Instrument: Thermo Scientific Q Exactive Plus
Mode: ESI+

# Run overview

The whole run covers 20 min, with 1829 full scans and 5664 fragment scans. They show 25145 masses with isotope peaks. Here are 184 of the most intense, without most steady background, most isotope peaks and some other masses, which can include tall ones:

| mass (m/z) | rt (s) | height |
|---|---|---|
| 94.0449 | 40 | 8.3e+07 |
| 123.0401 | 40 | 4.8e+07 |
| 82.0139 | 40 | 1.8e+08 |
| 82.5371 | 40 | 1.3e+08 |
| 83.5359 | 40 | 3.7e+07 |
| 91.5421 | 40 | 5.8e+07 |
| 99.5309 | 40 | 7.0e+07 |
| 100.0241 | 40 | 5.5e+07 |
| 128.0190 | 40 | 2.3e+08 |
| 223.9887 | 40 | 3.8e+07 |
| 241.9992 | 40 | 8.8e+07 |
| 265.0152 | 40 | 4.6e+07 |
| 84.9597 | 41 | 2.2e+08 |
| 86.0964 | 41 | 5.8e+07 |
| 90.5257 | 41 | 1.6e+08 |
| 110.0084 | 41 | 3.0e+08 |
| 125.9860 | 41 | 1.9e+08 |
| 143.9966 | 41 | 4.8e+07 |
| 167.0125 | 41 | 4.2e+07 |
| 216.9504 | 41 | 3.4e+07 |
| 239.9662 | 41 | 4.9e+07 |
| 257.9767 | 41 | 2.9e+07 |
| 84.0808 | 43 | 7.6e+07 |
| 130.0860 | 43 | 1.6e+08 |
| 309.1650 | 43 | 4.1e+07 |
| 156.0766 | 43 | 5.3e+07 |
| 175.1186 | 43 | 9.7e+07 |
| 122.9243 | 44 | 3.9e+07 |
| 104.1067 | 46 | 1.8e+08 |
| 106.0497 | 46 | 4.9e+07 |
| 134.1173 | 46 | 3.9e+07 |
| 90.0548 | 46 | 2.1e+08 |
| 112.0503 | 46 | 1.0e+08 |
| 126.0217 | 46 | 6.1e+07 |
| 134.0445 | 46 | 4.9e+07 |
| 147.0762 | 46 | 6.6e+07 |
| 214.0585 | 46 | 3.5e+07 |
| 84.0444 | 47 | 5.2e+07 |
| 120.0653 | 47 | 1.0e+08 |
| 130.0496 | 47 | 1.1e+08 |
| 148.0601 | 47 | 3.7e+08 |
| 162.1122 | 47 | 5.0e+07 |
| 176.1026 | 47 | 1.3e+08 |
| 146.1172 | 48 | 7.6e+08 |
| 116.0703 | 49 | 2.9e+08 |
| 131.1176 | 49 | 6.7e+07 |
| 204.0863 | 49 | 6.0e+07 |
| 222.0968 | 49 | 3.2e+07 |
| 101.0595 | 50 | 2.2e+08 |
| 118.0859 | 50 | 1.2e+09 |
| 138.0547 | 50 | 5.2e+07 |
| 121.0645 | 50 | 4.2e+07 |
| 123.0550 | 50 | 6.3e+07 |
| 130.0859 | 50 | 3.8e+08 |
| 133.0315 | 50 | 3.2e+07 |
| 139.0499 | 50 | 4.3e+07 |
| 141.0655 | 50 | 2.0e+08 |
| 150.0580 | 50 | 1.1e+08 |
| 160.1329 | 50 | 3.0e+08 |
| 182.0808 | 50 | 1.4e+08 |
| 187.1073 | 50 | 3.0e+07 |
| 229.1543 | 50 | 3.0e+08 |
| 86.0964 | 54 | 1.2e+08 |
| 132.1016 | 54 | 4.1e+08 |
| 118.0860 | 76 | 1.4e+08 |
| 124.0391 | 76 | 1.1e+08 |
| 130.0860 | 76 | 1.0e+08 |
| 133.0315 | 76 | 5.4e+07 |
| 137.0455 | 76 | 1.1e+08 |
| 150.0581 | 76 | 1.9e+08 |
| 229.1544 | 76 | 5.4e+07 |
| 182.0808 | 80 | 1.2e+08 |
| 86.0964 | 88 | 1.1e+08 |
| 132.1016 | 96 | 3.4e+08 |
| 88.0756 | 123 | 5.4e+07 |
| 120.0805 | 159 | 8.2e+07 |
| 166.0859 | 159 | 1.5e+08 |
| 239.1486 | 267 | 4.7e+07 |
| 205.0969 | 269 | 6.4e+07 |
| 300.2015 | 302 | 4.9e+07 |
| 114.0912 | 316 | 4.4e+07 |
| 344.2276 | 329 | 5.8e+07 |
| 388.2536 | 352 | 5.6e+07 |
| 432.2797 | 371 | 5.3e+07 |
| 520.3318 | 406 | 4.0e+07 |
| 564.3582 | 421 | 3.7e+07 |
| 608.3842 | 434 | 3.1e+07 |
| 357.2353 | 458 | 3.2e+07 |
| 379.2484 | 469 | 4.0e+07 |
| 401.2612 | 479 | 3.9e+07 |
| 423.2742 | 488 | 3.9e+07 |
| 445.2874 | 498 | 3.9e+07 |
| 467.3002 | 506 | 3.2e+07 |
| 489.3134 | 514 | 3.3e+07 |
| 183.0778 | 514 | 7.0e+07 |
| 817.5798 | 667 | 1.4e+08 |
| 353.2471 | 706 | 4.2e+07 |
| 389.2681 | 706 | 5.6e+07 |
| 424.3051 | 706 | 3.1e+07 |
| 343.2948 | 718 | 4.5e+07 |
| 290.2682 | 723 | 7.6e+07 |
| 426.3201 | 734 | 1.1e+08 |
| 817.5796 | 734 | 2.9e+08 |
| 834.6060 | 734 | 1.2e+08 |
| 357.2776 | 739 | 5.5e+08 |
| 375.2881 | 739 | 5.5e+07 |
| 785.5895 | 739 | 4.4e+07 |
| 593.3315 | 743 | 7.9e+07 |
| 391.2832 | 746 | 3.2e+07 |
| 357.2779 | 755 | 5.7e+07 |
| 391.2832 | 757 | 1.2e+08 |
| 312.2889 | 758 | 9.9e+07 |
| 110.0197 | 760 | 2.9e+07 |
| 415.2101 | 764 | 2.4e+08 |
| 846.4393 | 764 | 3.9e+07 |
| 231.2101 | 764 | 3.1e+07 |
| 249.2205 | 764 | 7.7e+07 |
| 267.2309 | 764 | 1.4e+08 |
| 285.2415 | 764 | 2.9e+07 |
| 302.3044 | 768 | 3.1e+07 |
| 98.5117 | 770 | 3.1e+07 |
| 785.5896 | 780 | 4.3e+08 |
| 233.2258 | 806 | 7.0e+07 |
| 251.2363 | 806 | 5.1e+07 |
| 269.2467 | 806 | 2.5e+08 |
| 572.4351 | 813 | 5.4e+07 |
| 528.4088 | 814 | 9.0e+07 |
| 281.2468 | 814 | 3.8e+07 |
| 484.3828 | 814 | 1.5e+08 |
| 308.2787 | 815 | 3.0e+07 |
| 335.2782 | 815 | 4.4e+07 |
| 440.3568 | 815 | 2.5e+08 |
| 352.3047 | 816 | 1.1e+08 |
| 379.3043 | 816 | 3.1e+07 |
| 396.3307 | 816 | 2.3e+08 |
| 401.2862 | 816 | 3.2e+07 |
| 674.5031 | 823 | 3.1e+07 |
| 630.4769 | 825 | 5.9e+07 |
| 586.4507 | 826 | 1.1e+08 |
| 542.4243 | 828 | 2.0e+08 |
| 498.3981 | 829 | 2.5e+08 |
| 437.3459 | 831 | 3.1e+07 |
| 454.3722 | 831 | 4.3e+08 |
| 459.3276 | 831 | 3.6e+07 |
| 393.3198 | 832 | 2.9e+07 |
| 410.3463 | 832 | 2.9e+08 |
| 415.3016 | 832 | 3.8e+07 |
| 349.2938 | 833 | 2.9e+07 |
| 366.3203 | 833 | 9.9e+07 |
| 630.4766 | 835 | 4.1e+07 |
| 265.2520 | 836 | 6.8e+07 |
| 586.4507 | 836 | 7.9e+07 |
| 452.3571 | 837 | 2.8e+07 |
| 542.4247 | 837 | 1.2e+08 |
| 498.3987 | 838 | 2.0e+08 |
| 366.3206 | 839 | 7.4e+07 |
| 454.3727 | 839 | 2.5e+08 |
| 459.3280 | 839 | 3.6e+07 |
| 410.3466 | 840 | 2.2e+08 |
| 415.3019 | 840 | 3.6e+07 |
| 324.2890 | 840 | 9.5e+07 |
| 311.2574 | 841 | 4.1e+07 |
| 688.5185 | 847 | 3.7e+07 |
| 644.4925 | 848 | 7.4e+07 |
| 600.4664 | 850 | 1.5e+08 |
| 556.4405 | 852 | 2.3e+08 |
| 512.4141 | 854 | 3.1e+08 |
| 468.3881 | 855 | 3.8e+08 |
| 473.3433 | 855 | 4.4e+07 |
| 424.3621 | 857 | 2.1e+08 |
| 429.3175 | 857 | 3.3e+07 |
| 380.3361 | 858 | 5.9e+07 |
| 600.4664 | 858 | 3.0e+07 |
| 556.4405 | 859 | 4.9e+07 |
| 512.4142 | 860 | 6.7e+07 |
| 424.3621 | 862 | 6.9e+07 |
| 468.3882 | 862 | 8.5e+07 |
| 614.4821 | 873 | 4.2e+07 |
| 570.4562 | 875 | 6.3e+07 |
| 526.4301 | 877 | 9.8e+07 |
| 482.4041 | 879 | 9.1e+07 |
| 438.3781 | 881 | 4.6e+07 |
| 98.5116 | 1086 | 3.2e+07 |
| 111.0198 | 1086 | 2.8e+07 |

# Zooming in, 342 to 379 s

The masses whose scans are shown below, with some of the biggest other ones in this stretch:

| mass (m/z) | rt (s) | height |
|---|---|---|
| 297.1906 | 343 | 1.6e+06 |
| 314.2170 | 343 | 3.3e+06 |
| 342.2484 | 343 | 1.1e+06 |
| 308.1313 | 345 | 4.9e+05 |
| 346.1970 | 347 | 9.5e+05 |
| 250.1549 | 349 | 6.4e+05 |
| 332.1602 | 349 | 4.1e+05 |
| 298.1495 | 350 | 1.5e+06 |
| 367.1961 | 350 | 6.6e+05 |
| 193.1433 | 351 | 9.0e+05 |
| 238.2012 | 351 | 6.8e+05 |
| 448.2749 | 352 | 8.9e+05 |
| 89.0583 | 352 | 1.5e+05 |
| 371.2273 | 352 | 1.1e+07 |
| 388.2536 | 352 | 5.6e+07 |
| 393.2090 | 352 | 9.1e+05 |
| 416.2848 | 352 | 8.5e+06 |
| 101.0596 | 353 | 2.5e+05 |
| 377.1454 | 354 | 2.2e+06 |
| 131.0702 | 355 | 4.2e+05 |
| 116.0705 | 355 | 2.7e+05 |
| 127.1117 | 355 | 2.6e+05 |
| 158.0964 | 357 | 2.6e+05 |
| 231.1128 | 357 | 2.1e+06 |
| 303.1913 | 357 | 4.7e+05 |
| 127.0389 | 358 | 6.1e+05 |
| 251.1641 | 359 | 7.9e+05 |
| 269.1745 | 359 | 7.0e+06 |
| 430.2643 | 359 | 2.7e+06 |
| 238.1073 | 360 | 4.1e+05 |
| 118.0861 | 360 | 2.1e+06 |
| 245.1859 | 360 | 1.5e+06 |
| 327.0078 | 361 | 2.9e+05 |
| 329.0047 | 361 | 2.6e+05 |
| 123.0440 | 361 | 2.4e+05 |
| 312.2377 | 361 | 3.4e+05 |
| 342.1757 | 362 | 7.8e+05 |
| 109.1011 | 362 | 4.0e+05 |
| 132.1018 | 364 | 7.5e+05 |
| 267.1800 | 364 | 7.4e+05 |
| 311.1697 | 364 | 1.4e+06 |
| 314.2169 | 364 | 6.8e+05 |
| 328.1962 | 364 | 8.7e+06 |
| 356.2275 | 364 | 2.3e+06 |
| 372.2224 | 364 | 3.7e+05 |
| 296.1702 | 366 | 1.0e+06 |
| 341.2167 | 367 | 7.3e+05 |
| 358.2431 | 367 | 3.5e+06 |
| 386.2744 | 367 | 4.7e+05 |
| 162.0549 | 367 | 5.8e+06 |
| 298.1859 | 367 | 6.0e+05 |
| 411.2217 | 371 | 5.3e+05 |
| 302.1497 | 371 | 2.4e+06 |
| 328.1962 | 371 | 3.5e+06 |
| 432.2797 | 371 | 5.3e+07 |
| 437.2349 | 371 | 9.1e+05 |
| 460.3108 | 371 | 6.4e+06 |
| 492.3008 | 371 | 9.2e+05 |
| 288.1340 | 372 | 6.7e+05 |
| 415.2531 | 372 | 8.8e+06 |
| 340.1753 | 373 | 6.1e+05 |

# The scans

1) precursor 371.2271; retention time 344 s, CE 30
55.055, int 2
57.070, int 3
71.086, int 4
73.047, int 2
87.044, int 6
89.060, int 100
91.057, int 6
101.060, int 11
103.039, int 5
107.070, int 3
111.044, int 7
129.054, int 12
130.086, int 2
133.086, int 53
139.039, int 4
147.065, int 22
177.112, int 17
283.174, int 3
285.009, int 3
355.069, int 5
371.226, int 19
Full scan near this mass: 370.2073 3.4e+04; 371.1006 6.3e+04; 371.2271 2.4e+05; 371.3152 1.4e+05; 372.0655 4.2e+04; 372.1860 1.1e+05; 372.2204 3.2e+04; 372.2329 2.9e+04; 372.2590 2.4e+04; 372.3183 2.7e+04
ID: [M+H]+ of C16H34O9, probably Octaethylene glycol, OCCOCCOCCOCCOCCOCCOCCOCCO. Class: Organooxygen compounds.
Structure candidates for C16H34O9 [M+H]+, most likely first: Octaethylene glycol, OCCOCCOCCOCCOCCOCCOCCOCCO 0.88; none of these 0.12
Annotated peaks: 371.226 C16H35O9+ precursor; 177.112 C8H17O4+ from *CCOCCOCCOCCO; 147.065 C6H11O4+; 139.039 C7H7O3+; 129.054 C6H9O3+; 111.044 C6H7O2+; 103.039 C4H7O3+; 101.060 C5H9O2+; 89.060 C4H9O2+ from *CCOCCO; 87.044 C4H7O2+

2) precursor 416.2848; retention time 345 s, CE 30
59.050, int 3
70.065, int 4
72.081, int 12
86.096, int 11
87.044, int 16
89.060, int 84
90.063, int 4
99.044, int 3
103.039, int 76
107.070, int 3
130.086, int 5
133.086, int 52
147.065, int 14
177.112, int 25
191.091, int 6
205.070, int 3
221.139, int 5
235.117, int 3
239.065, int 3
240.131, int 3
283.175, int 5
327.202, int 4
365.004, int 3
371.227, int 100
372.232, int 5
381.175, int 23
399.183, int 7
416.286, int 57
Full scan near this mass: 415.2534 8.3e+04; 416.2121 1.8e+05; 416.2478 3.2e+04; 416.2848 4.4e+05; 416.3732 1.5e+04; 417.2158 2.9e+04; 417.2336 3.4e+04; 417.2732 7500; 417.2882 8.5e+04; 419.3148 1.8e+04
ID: C18H42NO9+; most likely C18H38O9 as [M+NH4]+. No structure assigned. Class: Organooxygen compounds.
Structure candidates for C18H38O9 [M+NH4]+, most likely first: 3,6,9,12,15,18,21,24-octaoxahexacosan-1-ol, CCOCCOCCOCCOCCOCCOCCOCCOCCO 0.41; none of these 0.59
Annotated peaks: 416.286 C18H42NO9+ precursor; 371.227 C16H35O9+ (loss of C2H7N); 283.175 C12H27O7+; 221.139 C10H21O5+; 191.091 C8H15O5+; 177.112 C8H17O4+; 147.065 C6H11O4+; 103.039 C4H7O3+; 89.060 C4H9O2+; 87.044 C4H7O2+

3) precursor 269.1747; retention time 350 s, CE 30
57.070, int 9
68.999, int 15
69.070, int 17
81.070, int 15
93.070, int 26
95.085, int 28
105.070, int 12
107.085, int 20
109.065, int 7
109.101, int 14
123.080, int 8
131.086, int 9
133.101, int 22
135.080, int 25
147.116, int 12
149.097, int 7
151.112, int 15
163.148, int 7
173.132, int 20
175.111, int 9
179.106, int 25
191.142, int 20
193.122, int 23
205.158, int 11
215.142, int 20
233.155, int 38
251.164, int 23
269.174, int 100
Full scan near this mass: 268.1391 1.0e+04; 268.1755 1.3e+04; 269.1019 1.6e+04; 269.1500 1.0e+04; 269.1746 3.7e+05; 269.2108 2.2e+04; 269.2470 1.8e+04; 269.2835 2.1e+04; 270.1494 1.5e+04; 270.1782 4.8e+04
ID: C15H25O4+; most likely C15H24O4 as [M+H]+. No structure assigned.
Structure candidates for C15H24O4 [M+H]+, most likely first: Deoxydihydro-artemisinin, CC1CCC2C(C)C(O)OC3OC4(C)CCC1C32O4 0.10; CC1CCC2C(C)COC3OC4(C)CCC1C32OO4 0.03; none of these 0.87
Annotated peaks: 269.174 C15H25O4+ precursor; 251.164 C15H23O3+ (loss of H2O); 215.142 C15H19O+ (loss of 3 H2O); 205.158 C14H21O+ (loss of CH2O2 + H2O); 193.122 C12H17O2+ (loss of C3H8O2); 191.142 C13H19O+ (loss of C2H6O3); 179.106 C11H15O2+ (loss of C4H10O2); 175.111 C12H15O+; 173.132 C13H17+; 163.148 C12H19+; 151.112 C10H15O+; 149.097 C10H13O+; 147.116 C11H15+; 135.080 C9H11O+; 131.086 C10H11+; 123.080 C8H11O+; 109.101 C8H13+; 109.065 C7H9O+; 107.085 C8H11+; 105.070 C8H9+; 95.085 C7H11+; 93.070 C7H9+; 81.070 C6H9+; 69.070 C5H9+; 57.070 C4H9+

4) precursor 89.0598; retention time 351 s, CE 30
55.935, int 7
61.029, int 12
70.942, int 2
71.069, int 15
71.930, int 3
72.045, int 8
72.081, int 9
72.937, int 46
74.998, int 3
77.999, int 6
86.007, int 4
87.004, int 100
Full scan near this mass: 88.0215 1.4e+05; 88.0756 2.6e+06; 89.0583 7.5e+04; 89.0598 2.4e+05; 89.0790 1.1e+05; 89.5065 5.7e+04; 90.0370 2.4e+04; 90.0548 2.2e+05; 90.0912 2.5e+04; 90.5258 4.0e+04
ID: The ion is C4H9O2+. This scan alone may not settle the call. Some main peaks are unassigned, so the spectrum may be mixed. The spectrum may be mixed.

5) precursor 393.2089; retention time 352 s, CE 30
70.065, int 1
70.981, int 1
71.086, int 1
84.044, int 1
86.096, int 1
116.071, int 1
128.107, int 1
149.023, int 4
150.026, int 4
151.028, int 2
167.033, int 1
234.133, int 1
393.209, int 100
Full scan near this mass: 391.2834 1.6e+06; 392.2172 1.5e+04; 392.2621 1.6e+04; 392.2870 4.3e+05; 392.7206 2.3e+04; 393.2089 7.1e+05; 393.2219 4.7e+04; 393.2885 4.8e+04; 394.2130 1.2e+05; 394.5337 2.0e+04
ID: Elutes with scan 1, and the two masses fit one molecule, C16H34O9, as [M+H]+ there and [M+Na]+ here. Without that clue: Low-mass fragments fit 128.107 C7H14NO+, 116.071 C5H10NO2+, 86.096 C5H12N+, 84.044 C4H6NO+, 71.086 C5H11+, 70.065 C4H8N+.

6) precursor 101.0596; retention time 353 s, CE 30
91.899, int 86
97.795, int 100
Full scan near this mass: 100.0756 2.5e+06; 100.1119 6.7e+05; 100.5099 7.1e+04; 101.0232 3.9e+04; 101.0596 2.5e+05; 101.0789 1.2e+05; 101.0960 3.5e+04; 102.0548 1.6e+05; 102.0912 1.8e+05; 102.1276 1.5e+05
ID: Best ion formula, uncertain: C5H9O2+. Possibly formed in the source. Some main peaks are unassigned, so the spectrum may be mixed. The spectrum may be mixed.

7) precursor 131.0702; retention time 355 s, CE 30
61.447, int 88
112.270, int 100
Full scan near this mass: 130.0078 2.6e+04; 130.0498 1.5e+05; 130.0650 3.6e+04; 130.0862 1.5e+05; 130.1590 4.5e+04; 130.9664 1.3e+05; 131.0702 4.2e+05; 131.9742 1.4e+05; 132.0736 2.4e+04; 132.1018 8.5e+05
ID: Best ion formula, uncertain: C6H11O3+. This scan alone may not settle the call. Some main peaks are unassigned, so the spectrum may be mixed.

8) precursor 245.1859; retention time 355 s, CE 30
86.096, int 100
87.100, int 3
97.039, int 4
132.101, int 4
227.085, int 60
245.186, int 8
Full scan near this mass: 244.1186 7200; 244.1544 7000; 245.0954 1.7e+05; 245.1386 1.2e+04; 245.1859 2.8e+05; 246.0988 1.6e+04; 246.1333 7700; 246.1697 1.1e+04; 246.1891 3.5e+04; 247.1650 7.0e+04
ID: [M+H]+ of C12H24N2O3; a weak lead is H-Leu-Ile-OH, CCC(C)C(NC(=O)C(N)CC(C)C)C(=O)O or something close to it. Class: Carboxylic acids and derivatives. This scan alone may not settle the call.
Annotated peaks: 245.186 C12H25N2O3+ precursor; 86.096 C5H12N+

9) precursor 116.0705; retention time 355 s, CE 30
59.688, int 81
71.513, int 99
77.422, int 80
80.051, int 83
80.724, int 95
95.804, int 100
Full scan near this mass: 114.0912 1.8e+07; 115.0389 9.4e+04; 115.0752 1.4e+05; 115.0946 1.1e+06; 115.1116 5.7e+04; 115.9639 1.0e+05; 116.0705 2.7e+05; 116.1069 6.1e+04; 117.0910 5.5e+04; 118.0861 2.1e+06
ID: Best ion formula, uncertain: C5H10NO2+. This scan alone may not settle the call. Some main peaks are unassigned, so the spectrum may be mixed.

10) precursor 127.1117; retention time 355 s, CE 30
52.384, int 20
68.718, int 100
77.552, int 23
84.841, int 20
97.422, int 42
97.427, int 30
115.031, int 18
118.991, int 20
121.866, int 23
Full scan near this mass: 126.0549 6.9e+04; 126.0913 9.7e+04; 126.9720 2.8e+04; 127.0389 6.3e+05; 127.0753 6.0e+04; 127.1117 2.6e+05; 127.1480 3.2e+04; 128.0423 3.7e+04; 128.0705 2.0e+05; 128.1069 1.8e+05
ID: Best ion formula, uncertain: C8H15O+. Some main peaks are unassigned, so the spectrum may be mixed. The spectrum may be mixed.

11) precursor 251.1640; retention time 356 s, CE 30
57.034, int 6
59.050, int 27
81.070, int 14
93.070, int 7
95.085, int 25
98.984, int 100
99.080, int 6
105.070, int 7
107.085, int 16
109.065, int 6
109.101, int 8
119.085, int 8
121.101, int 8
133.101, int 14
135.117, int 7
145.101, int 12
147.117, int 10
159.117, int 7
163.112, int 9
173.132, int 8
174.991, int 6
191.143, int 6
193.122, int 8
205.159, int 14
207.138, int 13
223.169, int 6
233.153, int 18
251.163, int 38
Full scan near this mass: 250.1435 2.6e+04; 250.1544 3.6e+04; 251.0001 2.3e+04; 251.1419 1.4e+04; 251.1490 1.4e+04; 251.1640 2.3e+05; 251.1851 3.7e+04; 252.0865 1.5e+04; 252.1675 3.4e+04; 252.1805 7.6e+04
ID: Appears at about the same time as scan 3, and the two masses fit one molecule, C15H24O4, as [M+H]+ there and [M+H-H2O]+ here. The ion is then C15H23O3+.
Annotated peaks: 251.163 C15H23O3+ precursor; 233.153 C15H21O2+ (loss of H2O); 223.169 C14H23O2+ (loss of CO); 207.138 C13H19O2+ (loss of C2H4O); 205.159 C14H21O+ (loss of CH2O2); 193.122 C12H17O2+ (loss of C3H6O); 191.143 C13H19O+ (loss of C2H4O2); 173.132 C13H17+ (loss of C2H6O3); 163.112 C11H15O+ (loss of C4H8O2); 159.117 C12H15+ (loss of C3H8O3); 147.117 C11H15+; 145.101 C11H13+; 135.117 C10H15+; 121.101 C9H13+; 119.085 C9H11+; 109.101 C8H13+; 109.065 C7H9O+; 107.085 C8H11+; 105.070 C8H9+; 99.080 C6H11O+; 95.085 C7H11+; 93.070 C7H9+; 81.070 C6H9+; 59.050 C3H7O+; 57.034 C3H5O+

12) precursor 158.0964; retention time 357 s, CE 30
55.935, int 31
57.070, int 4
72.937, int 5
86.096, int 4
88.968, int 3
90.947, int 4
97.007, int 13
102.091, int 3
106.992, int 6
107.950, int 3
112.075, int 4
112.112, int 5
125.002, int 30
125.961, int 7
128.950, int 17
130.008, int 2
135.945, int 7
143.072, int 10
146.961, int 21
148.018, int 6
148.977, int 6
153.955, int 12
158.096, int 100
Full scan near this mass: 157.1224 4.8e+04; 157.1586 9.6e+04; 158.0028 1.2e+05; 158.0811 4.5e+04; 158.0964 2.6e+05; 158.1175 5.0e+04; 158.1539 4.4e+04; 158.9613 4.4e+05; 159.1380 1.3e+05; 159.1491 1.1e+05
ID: The ion is C11H12N+. Possibly formed in the source. Some main peaks are unassigned, so the spectrum may be mixed. The spectrum may be mixed.

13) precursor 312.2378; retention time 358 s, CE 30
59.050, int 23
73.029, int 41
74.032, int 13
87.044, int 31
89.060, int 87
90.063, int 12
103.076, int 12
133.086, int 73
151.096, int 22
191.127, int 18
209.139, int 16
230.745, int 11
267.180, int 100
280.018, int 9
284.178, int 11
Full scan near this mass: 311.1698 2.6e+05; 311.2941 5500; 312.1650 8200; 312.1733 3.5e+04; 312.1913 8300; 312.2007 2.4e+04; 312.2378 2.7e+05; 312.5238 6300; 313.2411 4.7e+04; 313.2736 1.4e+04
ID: Best ion formula, uncertain: C14H34NO6+.
Annotated peaks: 267.180 C12H27O6+ (loss of C2H7N); 209.139 C9H21O5+; 151.096 C6H15O4+; 103.076 C5H11O2+; 89.060 C4H9O2+; 87.044 C4H7O2+; 73.029 C3H5O2+; 59.050 C3H7O+

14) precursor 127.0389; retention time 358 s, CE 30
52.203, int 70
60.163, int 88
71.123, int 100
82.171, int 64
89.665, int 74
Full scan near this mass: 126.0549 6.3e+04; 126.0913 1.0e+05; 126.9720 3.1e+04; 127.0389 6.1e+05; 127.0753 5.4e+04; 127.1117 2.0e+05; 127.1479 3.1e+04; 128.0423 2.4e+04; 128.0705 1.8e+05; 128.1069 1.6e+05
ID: Best ion formula, uncertain: C6H7O3+. This ion alone may not settle the call. Some main peaks are unassigned, so the spectrum may be mixed.

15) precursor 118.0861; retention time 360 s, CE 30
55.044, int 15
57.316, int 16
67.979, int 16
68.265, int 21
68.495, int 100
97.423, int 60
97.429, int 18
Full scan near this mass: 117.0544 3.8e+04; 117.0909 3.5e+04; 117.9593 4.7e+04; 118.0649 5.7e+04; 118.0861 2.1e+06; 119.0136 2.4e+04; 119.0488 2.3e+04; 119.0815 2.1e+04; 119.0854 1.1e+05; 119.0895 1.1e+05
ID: Best ion formula, uncertain: C5H12NO2+. This scan alone may not settle the call. Some main peaks are unassigned, so the spectrum may be mixed.

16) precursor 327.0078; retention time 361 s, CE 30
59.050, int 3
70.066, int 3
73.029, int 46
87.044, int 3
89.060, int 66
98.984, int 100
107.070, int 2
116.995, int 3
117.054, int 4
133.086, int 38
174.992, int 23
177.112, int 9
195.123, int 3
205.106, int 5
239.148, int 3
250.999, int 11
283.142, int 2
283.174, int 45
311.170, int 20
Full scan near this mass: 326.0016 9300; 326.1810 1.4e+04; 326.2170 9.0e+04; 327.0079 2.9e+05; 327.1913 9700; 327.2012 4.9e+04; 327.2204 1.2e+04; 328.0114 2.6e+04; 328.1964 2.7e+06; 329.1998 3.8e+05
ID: Best ion formula, uncertain: C9H19Cl3O4P+. This scan alone may not settle the call.

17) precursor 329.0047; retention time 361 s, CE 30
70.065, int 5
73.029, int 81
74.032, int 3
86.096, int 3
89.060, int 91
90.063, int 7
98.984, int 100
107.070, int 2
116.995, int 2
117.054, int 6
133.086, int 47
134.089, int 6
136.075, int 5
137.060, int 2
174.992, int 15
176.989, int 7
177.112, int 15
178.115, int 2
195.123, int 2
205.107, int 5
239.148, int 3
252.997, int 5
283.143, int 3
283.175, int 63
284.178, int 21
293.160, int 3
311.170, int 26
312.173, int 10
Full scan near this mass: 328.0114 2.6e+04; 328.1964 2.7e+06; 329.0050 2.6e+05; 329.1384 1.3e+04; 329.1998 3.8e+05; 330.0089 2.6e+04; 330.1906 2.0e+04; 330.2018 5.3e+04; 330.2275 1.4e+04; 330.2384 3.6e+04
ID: Best ion formula, uncertain: C9H19Cl3O4P+. The selected precursor is its M+2 isotope peak. The spectrum may be mixed.

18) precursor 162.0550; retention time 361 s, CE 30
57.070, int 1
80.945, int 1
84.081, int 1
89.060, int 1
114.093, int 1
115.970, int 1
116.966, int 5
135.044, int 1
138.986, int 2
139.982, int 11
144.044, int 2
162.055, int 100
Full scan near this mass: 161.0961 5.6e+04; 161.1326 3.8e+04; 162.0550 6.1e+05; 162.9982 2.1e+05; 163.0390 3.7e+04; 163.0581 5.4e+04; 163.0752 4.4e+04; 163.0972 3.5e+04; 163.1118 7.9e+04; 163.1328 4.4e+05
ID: Best ion formula, uncertain: C9H8NO2+. This ion alone may not settle the call.

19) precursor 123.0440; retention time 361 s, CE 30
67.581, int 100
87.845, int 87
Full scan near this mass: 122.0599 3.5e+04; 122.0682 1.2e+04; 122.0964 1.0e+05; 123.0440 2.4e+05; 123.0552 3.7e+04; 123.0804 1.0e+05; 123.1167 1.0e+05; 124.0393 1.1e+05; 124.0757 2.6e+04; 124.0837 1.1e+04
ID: Best ion formula, uncertain: C7H7O2+. Possibly formed in the source. Some main peaks are unassigned, so the spectrum may be mixed. The spectrum may be mixed.

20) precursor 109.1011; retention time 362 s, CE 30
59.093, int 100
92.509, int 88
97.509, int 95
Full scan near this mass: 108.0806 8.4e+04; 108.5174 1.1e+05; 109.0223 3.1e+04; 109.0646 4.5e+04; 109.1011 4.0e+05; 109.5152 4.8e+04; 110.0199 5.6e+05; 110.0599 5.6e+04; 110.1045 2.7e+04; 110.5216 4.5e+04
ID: The ion is C8H13+. Possibly formed in the source. Some main peaks are unassigned, so the spectrum may be mixed.

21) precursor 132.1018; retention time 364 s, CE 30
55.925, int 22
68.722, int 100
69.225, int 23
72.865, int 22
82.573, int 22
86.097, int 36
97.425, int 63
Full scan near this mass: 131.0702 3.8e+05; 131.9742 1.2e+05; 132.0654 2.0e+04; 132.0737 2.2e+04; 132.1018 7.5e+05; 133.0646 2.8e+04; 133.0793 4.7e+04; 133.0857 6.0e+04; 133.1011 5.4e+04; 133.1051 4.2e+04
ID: The ion is C6H14NO2+. This scan alone may not settle the call. Some main peaks are unassigned, so the spectrum may be mixed.

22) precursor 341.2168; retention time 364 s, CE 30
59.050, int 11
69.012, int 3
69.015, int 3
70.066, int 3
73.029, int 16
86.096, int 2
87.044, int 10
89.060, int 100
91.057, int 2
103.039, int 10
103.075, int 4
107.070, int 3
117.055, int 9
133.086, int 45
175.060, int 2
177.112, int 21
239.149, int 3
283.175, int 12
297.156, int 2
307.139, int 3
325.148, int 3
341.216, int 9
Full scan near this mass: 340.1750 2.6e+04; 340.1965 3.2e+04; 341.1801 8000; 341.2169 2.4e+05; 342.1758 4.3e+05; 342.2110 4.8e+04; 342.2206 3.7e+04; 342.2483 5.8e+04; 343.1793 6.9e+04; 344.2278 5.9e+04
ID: C15H33O8+; most likely C15H32O8 as [M+H]+. No structure assigned. Class: Organooxygen compounds.
Structure candidates for C15H32O8 [M+H]+, most likely first: CC(O)COCCOCCOCCOCCOCCOCCO 0.13; OCCCOCCOCCOCCOCCOCCOCCO 0.09; COCCOCCOCCOCCOCCOCCOCCO 0.08; CC(CO)OCCOCCOCCOCCOCCOCCO (in silico) 0.06; none of these 0.64
Annotated peaks: 341.216 C15H33O8+ precursor; 283.175 C12H27O7+ (loss of C3H6O); 177.112 C8H17O4+; 117.055 C5H9O3+; 103.075 C5H11O2+; 103.039 C4H7O3+; 89.060 C4H9O2+; 87.044 C4H7O2+; 73.029 C3H5O2+; 59.050 C3H7O+

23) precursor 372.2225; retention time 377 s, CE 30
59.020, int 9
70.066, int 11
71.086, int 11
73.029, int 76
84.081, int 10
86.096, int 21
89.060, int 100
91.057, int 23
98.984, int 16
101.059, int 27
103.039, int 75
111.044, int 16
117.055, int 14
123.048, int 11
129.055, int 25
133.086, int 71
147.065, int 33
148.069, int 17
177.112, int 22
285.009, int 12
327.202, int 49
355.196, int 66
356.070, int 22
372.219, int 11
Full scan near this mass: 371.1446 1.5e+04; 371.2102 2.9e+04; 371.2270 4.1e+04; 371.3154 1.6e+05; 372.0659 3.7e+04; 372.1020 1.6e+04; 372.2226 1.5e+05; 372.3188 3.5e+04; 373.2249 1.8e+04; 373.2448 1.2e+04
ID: Best ion formula, uncertain: C15H34NO9+.
Annotated peaks: 372.219 C15H34NO9+ precursor; 355.196 C15H31O9+ (loss of NH3); 327.202 C14H31O8+ (loss of CH3NO); 177.112 C8H17O4+; 147.065 C6H11O4+; 129.055 C6H9O3+; 117.055 C5H9O3+; 111.044 C6H7O2+; 103.039 C4H7O3+; 101.059 C5H9O2+; 89.060 C4H9O2+; 73.029 C3H5O2+; 71.086 C5H11+

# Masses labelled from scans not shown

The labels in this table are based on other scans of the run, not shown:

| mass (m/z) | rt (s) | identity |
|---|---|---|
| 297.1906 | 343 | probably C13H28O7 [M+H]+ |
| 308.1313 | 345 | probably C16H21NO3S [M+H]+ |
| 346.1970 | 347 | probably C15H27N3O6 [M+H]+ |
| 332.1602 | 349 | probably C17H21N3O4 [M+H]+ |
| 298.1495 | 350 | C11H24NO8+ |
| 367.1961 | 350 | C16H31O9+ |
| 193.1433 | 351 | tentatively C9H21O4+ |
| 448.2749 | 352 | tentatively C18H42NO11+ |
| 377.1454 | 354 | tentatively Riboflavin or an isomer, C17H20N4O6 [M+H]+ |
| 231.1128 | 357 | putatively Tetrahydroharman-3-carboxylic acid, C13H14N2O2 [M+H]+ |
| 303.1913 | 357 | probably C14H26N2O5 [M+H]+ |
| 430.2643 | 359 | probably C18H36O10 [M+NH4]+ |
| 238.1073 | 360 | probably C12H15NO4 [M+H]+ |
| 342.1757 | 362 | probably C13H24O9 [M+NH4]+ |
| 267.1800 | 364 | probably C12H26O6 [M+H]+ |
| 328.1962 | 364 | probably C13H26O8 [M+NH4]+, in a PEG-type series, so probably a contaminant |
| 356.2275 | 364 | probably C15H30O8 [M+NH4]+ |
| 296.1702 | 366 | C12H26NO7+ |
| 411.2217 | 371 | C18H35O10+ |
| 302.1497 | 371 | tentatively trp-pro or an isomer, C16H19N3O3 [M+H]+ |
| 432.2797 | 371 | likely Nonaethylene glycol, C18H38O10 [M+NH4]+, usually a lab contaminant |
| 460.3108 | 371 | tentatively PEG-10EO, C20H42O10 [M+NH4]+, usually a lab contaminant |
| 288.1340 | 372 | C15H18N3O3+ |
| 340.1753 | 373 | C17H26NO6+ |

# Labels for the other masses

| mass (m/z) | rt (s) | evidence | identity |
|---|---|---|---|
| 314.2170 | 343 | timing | probably [M+NH4]+ of the molecule that gives 297.1906 (C13H28O7) |
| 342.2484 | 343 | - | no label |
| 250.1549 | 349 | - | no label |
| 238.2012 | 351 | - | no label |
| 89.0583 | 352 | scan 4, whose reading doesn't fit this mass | no label |
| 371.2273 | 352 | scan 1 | likely Octaethylene glycol, C16H34O9 [M+H]+, usually a lab contaminant |
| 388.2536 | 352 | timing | probably [M+NH4]+ of the molecule that gives 371.2273 (likely Octaethylene glycol), usually a lab contaminant |
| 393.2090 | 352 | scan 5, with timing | probably [M+Na]+ of the molecule that gives 371.2273 (likely Octaethylene glycol), usually a lab contaminant |
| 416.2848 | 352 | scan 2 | probably C18H38O9 [M+NH4]+, in a PEG-type series, so probably a contaminant |
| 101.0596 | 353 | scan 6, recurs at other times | tentatively C5H9O2+ (the spectrum may be mixed) (perhaps background, or a peak's tail) |
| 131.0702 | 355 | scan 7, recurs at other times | tentatively C6H11O3+ (the spectrum may be mixed) (perhaps background, or a peak's tail) |
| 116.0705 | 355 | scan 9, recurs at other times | tentatively C5H10NO2+ (the spectrum may be mixed) (perhaps background, or a peak's tail) |
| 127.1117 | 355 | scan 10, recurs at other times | tentatively C8H15O+ (the spectrum may be mixed) (perhaps background, or a peak's tail) |
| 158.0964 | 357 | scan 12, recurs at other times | probably C11H12N+ (the spectrum may be mixed) (perhaps background, or a peak's tail) |
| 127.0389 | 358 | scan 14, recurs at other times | tentatively C6H7O3+ (the spectrum may be mixed) (perhaps background, or a peak's tail) |
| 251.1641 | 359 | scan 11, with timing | probably [M+H-H2O]+ of the molecule that gives 269.1745 (C15H24O4) |
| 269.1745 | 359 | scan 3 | probably C15H24O4 [M+H]+ |
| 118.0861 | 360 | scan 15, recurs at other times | tentatively C5H12NO2+ (the spectrum may be mixed) (perhaps background, or a peak's tail) |
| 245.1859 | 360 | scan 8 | tentatively H-Leu-Ile-OH or an isomer, C12H24N2O3 [M+H]+ |
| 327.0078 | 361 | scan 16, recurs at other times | tentatively C9H19Cl3O4P+ (perhaps background, or a peak's tail) |
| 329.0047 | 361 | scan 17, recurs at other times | perhaps an isotope peak of C9H19Cl3O4P+ (perhaps background, or a peak's tail) |
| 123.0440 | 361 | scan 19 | tentatively C7H7O2+ (the spectrum may be mixed) |
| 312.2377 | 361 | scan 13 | tentatively C14H34NO6+ |
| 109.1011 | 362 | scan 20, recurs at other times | probably C8H13+ (the spectrum may be mixed) (perhaps background, or a peak's tail) |
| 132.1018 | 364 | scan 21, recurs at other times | probably C6H14NO2+ (the spectrum may be mixed) (perhaps background, or a peak's tail) |
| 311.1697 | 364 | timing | probably [M+H]+ of the molecule that gives 328.1962 (C13H26O8), in a PEG-type series, so probably a contaminant |
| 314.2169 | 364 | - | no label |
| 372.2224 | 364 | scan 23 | tentatively C15H34NO9+ |
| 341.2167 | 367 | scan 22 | probably C15H32O8 [M+H]+ |
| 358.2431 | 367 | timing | probably [M+NH4]+ of the molecule that gives 341.2167 (C15H32O8) |
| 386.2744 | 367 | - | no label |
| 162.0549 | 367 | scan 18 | tentatively C9H8NO2+ |
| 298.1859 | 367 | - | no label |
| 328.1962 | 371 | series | probably a PEG-type polymer or detergent, in a series with steps of C2H4O |
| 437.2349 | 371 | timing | probably [M+Na]+ of the molecule that gives 432.2797 (likely Nonaethylene glycol), usually a lab contaminant |
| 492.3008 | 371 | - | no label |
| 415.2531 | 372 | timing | probably [M+H]+ of the molecule that gives 432.2797 (likely Nonaethylene glycol), usually a lab contaminant |

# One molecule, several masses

- At 343 s, 2 masses probably come from one molecule, C13H28O7: 297.1906 [M+H]+ and 314.2170 [M+NH4]+.
- At 352 s, 3 masses probably come from one molecule, likely Octaethylene glycol (C16H34O9), usually a lab contaminant: 371.2273 [M+H]+, 393.2090 [M+Na]+ and 388.2536 [M+NH4]+.
- At 359 s, 2 masses probably come from one molecule, C15H24O4: 269.1745 [M+H]+ and 251.1641 [M+H-H2O]+.
- At 364 s, 2 masses probably come from one molecule, C13H26O8, in a PEG-type series, so probably a contaminant: 328.1962 [M+NH4]+ and 311.1697 [M+H]+.
- At 367 s, 2 masses probably come from one molecule, C15H32O8: 341.2167 [M+H]+ and 358.2431 [M+NH4]+.
- At 371 s, 3 masses probably come from one molecule, likely Nonaethylene glycol (C18H38O10), usually a lab contaminant: 432.2797 [M+NH4]+, 415.2531 [M+H]+ and 437.2349 [M+Na]+.